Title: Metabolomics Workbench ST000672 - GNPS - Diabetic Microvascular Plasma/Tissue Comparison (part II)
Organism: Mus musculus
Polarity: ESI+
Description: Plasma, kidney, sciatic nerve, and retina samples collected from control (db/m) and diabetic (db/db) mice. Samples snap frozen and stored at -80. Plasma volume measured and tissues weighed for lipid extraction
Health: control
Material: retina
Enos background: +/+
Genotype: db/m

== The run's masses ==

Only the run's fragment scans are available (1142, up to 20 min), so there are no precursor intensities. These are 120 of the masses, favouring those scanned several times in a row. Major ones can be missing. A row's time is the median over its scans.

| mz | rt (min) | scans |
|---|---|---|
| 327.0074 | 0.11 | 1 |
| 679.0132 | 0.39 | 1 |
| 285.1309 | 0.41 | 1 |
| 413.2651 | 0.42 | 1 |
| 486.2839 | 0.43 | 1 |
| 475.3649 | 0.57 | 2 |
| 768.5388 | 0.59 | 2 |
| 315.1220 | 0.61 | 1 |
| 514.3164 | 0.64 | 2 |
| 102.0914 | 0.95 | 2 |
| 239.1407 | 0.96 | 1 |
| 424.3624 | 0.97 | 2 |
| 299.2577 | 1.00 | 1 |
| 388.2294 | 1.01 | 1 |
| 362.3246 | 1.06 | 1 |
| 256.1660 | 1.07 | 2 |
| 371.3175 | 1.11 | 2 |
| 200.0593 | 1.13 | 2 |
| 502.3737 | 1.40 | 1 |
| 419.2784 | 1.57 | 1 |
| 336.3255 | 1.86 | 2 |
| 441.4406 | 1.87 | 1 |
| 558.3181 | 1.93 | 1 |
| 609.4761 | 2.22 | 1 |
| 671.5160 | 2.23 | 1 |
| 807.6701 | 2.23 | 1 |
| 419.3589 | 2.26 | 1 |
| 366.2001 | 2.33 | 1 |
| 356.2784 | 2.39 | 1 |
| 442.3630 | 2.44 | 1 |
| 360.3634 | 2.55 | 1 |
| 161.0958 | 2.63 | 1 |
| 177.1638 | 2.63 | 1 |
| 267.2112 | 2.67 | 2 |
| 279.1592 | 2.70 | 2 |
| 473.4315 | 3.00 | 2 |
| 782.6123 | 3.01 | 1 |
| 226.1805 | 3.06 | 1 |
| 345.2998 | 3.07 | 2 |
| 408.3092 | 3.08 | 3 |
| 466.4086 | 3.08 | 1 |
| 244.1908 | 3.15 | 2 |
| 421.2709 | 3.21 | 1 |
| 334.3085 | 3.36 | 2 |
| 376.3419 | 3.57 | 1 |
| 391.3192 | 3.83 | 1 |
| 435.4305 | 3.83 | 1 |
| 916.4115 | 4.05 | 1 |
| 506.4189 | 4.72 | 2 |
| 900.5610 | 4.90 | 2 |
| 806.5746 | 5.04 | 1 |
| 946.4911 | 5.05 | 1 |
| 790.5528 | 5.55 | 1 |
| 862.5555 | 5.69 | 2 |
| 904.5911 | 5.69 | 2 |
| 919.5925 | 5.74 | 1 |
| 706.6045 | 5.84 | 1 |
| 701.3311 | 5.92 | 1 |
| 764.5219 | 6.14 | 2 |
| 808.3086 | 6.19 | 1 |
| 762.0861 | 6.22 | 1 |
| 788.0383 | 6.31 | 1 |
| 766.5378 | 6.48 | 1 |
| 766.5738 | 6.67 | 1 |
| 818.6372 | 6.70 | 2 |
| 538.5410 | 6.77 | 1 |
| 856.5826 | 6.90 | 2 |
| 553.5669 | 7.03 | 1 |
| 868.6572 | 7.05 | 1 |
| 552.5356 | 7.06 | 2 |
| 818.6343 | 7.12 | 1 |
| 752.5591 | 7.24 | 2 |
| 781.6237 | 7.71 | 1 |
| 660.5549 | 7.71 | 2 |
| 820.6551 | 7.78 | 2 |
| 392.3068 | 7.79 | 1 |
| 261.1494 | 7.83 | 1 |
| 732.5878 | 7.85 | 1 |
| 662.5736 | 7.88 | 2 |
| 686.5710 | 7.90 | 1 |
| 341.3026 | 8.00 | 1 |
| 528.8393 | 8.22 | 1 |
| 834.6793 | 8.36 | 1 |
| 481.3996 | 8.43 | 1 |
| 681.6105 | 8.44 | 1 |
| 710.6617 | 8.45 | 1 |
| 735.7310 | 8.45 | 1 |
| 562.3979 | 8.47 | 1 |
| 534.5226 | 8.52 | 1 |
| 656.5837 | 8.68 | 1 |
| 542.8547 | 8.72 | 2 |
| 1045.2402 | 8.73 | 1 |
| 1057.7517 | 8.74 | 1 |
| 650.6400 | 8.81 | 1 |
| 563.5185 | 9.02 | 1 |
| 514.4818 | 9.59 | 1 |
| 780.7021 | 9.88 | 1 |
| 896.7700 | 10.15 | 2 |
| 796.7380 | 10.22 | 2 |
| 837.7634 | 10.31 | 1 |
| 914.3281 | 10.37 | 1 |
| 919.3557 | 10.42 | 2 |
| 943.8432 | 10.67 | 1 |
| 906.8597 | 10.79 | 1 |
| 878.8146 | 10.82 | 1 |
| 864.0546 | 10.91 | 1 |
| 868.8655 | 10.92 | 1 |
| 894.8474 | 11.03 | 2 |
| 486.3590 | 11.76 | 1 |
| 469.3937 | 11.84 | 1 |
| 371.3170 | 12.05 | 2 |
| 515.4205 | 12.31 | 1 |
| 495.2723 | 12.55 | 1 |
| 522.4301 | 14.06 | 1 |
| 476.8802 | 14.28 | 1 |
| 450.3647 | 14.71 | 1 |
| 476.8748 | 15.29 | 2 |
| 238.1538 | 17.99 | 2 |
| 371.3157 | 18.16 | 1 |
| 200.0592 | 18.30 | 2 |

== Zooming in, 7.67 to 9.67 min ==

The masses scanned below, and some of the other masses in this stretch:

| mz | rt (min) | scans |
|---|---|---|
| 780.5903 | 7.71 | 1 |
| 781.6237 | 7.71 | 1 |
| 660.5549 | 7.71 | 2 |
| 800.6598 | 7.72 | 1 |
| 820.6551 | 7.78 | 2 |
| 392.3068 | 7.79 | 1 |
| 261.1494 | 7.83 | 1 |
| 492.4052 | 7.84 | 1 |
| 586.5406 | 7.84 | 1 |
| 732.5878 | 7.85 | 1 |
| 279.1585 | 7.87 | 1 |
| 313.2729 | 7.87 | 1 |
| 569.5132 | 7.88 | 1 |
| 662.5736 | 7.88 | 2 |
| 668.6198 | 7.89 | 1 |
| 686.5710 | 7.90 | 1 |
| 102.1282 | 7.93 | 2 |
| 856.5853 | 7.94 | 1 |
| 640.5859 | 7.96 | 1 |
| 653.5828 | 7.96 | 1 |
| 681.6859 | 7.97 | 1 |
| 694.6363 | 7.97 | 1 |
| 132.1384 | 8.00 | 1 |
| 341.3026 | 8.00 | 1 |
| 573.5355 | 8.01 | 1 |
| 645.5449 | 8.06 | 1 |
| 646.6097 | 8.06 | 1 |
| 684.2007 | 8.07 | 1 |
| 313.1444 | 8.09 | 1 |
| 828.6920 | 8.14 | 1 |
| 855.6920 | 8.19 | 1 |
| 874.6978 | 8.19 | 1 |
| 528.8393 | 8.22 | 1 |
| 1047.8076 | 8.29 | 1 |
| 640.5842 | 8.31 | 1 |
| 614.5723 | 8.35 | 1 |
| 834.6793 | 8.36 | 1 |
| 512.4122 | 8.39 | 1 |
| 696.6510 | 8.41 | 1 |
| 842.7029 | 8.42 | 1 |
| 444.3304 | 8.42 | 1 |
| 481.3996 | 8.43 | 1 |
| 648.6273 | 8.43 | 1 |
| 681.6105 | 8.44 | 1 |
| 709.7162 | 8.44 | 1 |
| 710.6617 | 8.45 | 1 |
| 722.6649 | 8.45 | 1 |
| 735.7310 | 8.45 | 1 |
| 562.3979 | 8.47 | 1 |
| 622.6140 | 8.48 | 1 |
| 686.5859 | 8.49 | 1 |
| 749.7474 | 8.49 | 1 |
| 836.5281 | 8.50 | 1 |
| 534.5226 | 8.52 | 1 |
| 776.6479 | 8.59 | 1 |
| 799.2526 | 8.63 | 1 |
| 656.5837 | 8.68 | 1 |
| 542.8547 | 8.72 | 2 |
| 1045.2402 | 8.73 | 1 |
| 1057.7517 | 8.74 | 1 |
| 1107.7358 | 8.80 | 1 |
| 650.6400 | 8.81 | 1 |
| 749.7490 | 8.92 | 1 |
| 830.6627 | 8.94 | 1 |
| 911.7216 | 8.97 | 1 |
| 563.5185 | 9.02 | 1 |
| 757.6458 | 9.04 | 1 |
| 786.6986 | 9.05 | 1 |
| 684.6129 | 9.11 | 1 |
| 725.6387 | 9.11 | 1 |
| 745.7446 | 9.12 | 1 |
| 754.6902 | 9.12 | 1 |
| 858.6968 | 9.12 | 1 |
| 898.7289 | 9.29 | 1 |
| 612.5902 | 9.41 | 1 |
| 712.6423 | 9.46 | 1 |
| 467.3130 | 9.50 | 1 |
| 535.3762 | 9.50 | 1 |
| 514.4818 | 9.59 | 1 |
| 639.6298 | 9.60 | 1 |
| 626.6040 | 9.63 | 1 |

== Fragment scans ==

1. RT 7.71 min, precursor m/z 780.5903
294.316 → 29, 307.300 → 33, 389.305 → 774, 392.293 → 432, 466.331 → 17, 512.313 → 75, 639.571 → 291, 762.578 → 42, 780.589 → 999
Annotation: Tentatively the lipid PE O-40:5 (C45H82NO7P, [M+H]+). (p = 0.52).
Peaks: 307.300 C21H39O+; 389.305 C25H41O3+; 512.313 C27H47NO6P+; 639.571 C43H75O3+ (C2H8NO4P lost); 762.578 C45H81NO6P+ (H2O lost); 780.589 precursor

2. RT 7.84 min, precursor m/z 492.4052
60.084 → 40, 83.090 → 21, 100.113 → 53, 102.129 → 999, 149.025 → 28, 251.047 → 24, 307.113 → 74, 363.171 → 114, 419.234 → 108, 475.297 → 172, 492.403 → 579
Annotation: Tentative composition C30H54NO4+. The call may need more than this one scan. (p = 0.55)

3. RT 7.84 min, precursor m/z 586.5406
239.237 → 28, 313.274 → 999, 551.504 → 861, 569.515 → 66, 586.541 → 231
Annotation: DG 16:0_16:0, C35H68O5, [M+NH4]+; diacylglycerol by its class-specific fragments. Branching and the place of the chain on the backbone are not determined.
Peaks: 313.274 C19H37O3+; 551.504 C35H67O4+ (H2O + NH3 lost); 569.515 C35H69O5+ (NH3 lost); 586.541 precursor

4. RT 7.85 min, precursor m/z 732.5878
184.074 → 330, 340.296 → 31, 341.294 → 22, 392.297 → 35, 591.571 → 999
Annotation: Tentative composition C41H83NO7P+. (p = 0.82). Likely class: Glycerophospholipids.
Peaks: 184.074 C5H15NO4P+; 591.571 C39H75O3+ (C2H8NO4P lost)

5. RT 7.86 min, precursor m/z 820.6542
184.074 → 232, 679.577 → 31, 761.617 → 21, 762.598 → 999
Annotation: Tentative composition C47H92NNaO6P+. This ion alone may not settle the call.

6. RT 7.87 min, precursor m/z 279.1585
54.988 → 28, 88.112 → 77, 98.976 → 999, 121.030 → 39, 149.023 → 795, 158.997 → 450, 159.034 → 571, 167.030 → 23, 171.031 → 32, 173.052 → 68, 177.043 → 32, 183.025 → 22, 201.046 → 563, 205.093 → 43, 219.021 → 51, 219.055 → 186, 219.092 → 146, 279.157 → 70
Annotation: Reads as calcium adduct ion (CaC10H27N2O4+). (p = 0.73)

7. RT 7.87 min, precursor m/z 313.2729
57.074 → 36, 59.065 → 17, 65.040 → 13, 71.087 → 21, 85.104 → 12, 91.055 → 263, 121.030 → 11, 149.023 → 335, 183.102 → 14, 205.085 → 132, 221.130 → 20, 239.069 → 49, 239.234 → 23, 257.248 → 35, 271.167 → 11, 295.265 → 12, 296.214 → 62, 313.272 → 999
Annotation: Composition C19H37O3+; not identified further. This scan alone may not settle the call.

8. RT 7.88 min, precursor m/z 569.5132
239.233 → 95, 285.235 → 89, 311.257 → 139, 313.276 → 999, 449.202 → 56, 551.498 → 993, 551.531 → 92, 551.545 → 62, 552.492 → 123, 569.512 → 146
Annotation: Appears at about the same time as scan 3, and together they fit one molecule, C35H68O5, as [M+NH4]+ there and [M+H]+ here. The ion is then C35H69O5+.
Peaks: 311.257 C19H35O3+; 313.276 C19H37O3+; 569.512 precursor

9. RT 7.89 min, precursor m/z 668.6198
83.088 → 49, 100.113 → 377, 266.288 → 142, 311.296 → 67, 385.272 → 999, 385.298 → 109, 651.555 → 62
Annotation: Tentative composition C41H82NO5+. This scan alone may not settle the call.

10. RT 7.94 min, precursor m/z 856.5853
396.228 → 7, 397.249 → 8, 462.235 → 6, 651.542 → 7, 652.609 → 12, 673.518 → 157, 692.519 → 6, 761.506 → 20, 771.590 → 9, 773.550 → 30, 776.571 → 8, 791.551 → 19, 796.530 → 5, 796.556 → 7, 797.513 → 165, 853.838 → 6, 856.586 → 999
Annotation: Likely formula C48H84NO8P ([M+Na]+, ion C48H84NNaO8P+). (p = 0.85). Likely class: Glycerophospholipids.
Peaks: 776.571 C47H80NNaO4P+ (CH4O4 lost); 791.551 C44H81NaO8P+ (C4H3N lost); 797.513 C45H75NaO8P+ (C3H9N lost); 856.586 precursor

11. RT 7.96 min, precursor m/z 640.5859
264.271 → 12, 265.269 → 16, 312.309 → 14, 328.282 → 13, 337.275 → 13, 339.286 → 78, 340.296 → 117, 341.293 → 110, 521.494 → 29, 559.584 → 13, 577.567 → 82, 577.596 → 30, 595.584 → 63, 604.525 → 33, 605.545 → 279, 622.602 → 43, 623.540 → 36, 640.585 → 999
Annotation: Composition C39H78NO5+; not identified further.

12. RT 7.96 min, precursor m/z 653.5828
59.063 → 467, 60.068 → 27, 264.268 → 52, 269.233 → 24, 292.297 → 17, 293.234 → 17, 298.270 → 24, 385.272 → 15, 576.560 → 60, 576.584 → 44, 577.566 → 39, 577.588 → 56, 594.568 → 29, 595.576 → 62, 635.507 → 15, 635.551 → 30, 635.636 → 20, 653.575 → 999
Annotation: Composition C39H77N2O5+; not identified further. This ion alone may not settle the call.

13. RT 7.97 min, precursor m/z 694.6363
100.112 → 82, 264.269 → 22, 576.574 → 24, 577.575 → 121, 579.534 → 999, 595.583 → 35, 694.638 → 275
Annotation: Tentative composition C43H84NO5+. (p = 0.70).
Peaks: 100.112 C6H14N+; 577.575 C42H73+; 579.534 C37H71O4+ (C6H13NO lost); 694.638 precursor

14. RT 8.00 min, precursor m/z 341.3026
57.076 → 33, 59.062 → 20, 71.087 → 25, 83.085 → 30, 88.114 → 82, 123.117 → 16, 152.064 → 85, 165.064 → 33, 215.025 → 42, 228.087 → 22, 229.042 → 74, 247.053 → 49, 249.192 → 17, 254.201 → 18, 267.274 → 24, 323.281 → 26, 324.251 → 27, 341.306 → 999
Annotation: Tentative composition C21H41O3+. This scan alone may not settle the call.

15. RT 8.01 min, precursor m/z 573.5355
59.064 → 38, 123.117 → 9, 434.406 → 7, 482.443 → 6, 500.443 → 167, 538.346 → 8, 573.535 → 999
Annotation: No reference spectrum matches. Tentative formulas, best first: C37H69N2O2+, score 0.52. If right, neutral C37H68N2O2, [M+H]+. Under C37H69N2O2+: fragment formulas: 500.443 C33H58NO2+, 123.117 C9H15+.

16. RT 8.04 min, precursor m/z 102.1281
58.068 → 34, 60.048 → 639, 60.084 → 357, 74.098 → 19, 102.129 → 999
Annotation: Tentative composition C6H16N+.

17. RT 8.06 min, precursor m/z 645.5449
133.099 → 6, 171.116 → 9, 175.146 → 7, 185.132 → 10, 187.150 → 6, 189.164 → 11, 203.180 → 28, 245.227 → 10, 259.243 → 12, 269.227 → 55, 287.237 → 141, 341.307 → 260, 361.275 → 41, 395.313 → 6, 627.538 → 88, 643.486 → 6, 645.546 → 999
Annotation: Tentative composition C41H73O5+.
Peaks: 189.164 C14H21+; 203.180 C15H23+; 259.243 C19H31+; 269.227 C20H29+; 287.237 C20H31O+; 341.307 C21H41O3+; 361.275 C23H37O3+; 627.538 C41H71O4+ (H2O lost); 645.546 precursor

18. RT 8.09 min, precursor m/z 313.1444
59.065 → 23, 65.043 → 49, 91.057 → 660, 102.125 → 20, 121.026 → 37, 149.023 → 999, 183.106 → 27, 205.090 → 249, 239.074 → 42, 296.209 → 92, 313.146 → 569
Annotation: [M+H]+ of C19H20O4; probably Benzyl butyl phthalate, CCCCOC(=O)c1ccccc1C(=O)OCc1ccccc1 or a near isomer. This scan alone may not settle the call. (p = 0.75).
Peaks: 149.023 C8H5O3+ (C11H16O lost); 313.146 precursor

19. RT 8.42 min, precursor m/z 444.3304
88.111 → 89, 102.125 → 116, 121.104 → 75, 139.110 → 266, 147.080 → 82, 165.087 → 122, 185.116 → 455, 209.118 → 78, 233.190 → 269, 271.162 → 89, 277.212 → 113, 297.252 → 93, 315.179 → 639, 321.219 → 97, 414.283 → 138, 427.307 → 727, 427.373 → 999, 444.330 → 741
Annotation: Tentative composition C24H46NO6+. The call may need more than this one scan.

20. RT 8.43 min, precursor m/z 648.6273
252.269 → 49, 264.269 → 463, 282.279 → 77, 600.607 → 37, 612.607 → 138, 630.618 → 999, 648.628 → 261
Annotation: The fragments point to ceramide: Cer 18:1;O2/24:1, C42H81NO3, [M+H]+.
Peaks: 252.269 C17H34N+; 264.269 C18H34N+; 282.279 C18H36NO+; 612.607 C42H78NO+ (2 H2O lost); 630.618 C42H80NO2+ (H2O lost); 648.628 precursor

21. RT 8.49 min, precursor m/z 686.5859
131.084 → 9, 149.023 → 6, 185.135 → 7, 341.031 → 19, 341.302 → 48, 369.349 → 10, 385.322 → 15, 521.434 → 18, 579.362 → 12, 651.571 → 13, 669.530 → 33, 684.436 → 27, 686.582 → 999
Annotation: Comes out with scan 20, and the two masses fit one molecule, C42H81NO3, as [M+H]+ there and [M+K]+ here. That would make the ion C42H81KNO3+.

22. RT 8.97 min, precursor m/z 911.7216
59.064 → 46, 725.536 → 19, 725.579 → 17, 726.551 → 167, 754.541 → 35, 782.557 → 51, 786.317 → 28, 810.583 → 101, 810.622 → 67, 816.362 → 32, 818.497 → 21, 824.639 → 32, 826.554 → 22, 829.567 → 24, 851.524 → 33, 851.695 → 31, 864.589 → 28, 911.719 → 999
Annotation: Tentative composition C52H100N2O8P+. This ion alone may not settle the call.

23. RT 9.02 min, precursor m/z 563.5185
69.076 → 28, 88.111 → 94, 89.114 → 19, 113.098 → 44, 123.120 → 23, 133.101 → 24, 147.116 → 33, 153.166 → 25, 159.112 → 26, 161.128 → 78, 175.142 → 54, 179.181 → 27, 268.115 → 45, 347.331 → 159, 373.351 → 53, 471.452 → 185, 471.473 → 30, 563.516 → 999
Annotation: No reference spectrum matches. Tentative formulas, best first: C35H67N2O3+, score 0.10. Low-mass fragments fit 133.101 C10H13+, 88.111 C5H14N+.

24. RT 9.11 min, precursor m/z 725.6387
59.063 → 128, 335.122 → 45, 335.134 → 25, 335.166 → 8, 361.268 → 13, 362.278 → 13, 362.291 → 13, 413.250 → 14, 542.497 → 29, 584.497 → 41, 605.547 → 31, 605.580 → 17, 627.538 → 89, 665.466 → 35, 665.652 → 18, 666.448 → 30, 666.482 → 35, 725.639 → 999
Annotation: Composition C43H85N2O6+; not identified further. This ion alone may not settle the call.

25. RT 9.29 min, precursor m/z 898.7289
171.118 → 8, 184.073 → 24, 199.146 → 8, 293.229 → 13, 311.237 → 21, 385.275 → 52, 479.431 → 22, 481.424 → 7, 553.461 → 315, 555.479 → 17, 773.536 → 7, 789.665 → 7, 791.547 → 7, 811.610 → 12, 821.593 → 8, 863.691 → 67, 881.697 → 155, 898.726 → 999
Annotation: Tentative composition C59H96NO5+.
Peaks: 293.229 C22H29+; 311.237 C22H31O+; 385.275 C25H37O3+; 553.461 C37H61O3+; 555.479 C37H63O3+; 863.691 C59H91O4+ (H2O + NH3 lost); 881.697 C59H93O5+ (NH3 lost); 898.726 precursor

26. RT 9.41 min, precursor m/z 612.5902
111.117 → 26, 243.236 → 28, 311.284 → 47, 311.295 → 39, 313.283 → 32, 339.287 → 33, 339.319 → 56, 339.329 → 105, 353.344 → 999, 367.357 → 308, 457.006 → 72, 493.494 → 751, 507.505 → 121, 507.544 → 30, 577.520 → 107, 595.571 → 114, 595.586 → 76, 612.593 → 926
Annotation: Tentative composition C38H78NO4+.
Peaks: 353.344 C23H45O2+; 367.357 C24H47O2+; 612.593 precursor

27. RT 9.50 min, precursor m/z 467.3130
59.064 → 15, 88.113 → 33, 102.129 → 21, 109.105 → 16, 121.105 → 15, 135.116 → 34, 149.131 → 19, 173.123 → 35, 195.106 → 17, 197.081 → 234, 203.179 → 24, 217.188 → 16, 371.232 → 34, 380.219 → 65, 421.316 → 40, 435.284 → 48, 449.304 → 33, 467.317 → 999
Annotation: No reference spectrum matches. Tentative formulas, best first: C25H43N2O6+, score 0.20. Mass differences fit H2O to 449.304. Low-mass fragments fit 102.129 C6H16N+.

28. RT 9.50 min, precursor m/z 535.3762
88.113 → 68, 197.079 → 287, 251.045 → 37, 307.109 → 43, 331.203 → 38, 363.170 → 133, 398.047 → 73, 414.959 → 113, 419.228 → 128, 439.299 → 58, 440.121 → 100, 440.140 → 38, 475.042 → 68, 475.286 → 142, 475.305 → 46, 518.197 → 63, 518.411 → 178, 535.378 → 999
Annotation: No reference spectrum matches. No formula scored well. Low-mass fragments fit 88.113 C5H14N+.

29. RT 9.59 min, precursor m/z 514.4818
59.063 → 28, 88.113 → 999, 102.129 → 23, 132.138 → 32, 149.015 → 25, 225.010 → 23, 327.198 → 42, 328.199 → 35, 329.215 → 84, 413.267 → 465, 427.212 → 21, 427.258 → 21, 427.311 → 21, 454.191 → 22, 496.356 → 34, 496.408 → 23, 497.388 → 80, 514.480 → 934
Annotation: Tentative composition C31H64NO4+. The call may need more than this one scan. (p = 0.51)

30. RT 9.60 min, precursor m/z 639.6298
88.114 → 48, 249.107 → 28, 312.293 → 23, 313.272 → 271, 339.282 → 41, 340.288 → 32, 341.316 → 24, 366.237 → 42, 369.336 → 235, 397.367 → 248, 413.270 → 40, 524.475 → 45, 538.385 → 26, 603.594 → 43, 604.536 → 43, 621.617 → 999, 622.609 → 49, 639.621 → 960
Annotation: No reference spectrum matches. Tentative formulas, best first: C41H83O4+, score 0.96. If right, neutral C41H82O4, [M+H]+. Under C41H83O4+: peaks explained: 621.617 C41H81O3+, 397.367 C25H49O3+, 369.336 C23H45O3+, 313.272 C19H37O3+. Mass differences fit H2O to 621.617.

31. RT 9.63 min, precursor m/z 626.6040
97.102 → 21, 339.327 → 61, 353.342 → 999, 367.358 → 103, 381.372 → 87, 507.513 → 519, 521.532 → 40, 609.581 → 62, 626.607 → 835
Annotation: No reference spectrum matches. Tentative formulas, best first: C39H80NO4+, score 0.63. If right, neutral C39H76O4, [M+NH4]+. Under C39H80NO4+: assigned ions: 609.581 C39H77O4+, 507.513 C34H67O2+, 381.372 C25H49O2+, 367.358 C24H47O2+, 353.342 C23H45O2+, 339.327 C22H43O2+.

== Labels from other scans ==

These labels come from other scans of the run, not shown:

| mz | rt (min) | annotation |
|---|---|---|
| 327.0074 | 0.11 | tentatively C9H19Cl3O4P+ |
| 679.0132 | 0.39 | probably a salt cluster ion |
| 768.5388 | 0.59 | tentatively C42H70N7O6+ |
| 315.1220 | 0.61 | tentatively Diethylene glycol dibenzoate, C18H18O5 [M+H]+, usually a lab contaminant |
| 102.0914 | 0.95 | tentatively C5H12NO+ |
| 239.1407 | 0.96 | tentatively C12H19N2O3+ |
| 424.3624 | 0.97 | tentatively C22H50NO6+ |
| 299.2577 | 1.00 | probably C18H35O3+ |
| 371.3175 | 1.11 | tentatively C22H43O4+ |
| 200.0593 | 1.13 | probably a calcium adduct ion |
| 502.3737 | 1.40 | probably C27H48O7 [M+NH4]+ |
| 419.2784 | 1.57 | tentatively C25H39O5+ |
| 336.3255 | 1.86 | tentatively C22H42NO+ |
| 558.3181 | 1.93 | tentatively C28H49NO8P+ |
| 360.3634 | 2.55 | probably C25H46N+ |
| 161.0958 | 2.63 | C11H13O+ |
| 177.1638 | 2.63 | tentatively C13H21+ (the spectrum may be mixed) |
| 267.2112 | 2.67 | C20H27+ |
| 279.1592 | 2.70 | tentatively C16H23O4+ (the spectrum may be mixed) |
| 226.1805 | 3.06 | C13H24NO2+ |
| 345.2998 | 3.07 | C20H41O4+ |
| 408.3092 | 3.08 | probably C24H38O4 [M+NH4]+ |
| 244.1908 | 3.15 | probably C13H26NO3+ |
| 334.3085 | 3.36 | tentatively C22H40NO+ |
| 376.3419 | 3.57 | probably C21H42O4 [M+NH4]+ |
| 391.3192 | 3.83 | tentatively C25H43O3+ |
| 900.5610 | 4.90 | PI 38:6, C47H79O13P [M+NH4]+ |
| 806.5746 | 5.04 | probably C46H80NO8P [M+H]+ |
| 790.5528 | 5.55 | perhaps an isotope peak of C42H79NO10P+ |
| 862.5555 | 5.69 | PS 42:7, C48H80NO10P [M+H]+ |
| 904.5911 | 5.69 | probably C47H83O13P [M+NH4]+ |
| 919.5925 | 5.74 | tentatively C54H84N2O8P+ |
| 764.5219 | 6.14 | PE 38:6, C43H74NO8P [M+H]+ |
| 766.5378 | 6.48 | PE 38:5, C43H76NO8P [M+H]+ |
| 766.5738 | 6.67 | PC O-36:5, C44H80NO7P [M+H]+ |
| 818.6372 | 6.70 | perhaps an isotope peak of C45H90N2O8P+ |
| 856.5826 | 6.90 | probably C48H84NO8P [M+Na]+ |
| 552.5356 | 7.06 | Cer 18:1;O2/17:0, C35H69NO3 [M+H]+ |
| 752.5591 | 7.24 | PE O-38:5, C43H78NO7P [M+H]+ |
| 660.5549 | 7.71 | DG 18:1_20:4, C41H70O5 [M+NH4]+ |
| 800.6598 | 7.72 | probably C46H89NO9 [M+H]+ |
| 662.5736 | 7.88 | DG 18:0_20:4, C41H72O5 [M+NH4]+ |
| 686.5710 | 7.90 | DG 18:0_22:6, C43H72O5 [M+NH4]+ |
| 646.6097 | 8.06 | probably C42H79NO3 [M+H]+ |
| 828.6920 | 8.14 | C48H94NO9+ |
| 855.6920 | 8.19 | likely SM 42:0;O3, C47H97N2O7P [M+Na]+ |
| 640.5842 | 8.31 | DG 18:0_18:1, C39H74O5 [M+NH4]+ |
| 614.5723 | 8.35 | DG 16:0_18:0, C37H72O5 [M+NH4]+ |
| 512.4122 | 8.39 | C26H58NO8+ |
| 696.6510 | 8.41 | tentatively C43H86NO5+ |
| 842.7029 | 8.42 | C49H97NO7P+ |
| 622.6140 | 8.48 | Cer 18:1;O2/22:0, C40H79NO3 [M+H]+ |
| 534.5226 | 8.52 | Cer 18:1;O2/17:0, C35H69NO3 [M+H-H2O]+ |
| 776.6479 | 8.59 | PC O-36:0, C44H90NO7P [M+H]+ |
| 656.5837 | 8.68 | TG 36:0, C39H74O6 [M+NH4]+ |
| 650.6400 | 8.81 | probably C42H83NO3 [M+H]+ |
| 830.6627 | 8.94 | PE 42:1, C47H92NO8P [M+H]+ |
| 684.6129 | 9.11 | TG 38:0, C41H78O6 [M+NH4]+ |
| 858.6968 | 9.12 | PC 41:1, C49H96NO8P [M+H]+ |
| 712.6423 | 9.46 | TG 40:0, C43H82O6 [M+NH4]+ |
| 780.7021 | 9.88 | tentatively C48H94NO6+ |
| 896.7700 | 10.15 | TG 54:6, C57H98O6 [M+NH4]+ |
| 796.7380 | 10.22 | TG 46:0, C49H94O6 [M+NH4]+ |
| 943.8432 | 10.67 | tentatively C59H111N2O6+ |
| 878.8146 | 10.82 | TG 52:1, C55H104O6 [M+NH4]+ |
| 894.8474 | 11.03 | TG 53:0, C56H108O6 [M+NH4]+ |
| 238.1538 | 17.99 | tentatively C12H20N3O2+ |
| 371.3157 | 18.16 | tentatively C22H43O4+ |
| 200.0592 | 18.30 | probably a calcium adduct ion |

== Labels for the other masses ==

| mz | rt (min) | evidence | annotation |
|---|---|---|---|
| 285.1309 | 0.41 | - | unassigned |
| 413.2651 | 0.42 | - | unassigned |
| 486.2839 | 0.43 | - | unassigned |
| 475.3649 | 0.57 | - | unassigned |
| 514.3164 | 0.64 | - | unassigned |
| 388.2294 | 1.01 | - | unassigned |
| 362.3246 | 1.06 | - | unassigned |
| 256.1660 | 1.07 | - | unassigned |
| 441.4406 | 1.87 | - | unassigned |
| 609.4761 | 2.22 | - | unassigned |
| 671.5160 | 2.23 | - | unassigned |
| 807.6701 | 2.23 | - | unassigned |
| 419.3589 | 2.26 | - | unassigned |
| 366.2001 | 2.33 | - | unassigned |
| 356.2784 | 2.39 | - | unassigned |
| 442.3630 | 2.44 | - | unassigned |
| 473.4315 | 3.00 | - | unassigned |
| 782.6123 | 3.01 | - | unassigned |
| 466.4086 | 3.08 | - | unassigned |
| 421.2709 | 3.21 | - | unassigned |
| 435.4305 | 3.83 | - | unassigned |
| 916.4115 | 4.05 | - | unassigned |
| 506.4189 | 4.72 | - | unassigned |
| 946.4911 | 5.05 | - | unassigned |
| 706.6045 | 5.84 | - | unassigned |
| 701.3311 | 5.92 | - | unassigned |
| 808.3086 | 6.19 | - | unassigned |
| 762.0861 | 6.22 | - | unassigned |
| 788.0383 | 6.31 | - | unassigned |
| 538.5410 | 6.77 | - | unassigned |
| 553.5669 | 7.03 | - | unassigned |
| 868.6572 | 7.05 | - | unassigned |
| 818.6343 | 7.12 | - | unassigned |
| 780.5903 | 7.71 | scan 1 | tentatively PE O-40:5, C45H82NO7P [M+H]+ |
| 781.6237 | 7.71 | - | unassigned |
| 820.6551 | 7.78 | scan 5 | tentatively C47H92NNaO6P+ |
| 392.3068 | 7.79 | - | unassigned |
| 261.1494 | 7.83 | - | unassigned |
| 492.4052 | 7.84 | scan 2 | tentatively C30H54NO4+ |
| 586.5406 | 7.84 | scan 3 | DG 16:0_16:0, C35H68O5 [M+NH4]+ |
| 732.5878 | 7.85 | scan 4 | tentatively C41H83NO7P+ |
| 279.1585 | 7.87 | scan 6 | probably a calcium adduct ion |
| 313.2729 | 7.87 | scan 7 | probably C19H37O3+ |
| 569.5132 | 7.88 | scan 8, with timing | probably [M+H]+ of the molecule that gives 586.5406 (DG 16:0_16:0) |
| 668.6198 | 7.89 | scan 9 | tentatively C41H82NO5+ |
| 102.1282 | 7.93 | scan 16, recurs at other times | tentatively C6H16N+ (perhaps background, or a peak's tail) |
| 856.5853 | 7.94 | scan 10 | probably C48H84NO8P [M+Na]+ |
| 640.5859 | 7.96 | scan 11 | probably C39H78NO5+ |
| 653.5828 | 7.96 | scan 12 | probably C39H77N2O5+ |
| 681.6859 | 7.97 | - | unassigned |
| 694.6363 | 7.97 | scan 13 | tentatively C43H84NO5+ |
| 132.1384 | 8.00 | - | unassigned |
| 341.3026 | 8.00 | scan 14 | tentatively C21H41O3+ |
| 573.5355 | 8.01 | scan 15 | unassigned |
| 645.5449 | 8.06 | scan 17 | tentatively C41H73O5+ |
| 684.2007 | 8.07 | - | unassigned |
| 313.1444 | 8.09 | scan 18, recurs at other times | likely Benzyl butyl phthalate or an isomer, C19H20O4 [M+H]+, usually a lab contaminant (perhaps background, or a peak's tail) |
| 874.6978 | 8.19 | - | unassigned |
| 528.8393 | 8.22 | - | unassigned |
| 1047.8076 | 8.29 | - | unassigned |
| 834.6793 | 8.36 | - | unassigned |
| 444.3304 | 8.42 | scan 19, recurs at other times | tentatively C24H46NO6+ (perhaps background, or a peak's tail) |
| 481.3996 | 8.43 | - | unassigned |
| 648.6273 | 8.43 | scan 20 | Cer 18:1;O2/24:1, C42H81NO3 [M+H]+ |
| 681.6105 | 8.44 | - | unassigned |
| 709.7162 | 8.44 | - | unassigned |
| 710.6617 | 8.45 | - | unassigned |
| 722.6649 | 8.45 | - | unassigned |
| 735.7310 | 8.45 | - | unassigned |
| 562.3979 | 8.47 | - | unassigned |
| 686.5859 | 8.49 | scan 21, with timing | probably [M+K]+ of the molecule that gives 648.6273 (Cer 18:1;O2/24:1) |
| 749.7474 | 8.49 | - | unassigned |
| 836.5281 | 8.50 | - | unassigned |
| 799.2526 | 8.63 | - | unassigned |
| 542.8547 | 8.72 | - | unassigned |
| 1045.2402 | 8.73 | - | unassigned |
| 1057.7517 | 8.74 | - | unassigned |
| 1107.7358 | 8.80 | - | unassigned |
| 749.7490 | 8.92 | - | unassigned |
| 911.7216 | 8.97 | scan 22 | tentatively C52H100N2O8P+ |
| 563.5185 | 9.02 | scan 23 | unassigned |
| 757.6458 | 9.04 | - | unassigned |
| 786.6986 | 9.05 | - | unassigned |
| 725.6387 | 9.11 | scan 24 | probably C43H85N2O6+ |
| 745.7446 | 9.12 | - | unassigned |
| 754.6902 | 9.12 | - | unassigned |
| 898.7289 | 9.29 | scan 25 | tentatively C59H96NO5+ |
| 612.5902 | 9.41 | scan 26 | tentatively C38H78NO4+ |
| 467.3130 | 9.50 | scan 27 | unassigned |
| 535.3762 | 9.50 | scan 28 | unassigned |
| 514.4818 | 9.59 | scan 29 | tentatively C31H64NO4+ |
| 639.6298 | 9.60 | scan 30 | unassigned |
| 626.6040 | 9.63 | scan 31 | unassigned |
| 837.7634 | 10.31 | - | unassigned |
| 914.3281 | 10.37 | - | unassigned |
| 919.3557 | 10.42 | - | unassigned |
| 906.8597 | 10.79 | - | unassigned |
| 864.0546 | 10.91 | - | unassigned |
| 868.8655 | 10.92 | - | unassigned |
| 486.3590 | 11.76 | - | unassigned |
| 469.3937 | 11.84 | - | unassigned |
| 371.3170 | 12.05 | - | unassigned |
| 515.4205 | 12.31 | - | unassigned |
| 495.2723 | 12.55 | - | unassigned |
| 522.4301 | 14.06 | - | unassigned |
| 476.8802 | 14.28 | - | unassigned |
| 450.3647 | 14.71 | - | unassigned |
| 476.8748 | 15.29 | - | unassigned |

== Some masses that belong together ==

- At 7.84 min, 2 masses probably come from one molecule, DG 16:0_16:0 (C35H68O5): 586.5406 [M+NH4]+ and 569.5132 [M+H]+.
- At 8.43 min, 2 masses probably come from one molecule, Cer 18:1;O2/24:1 (C42H81NO3): 648.6273 [M+H]+ and 686.5859 [M+K]+.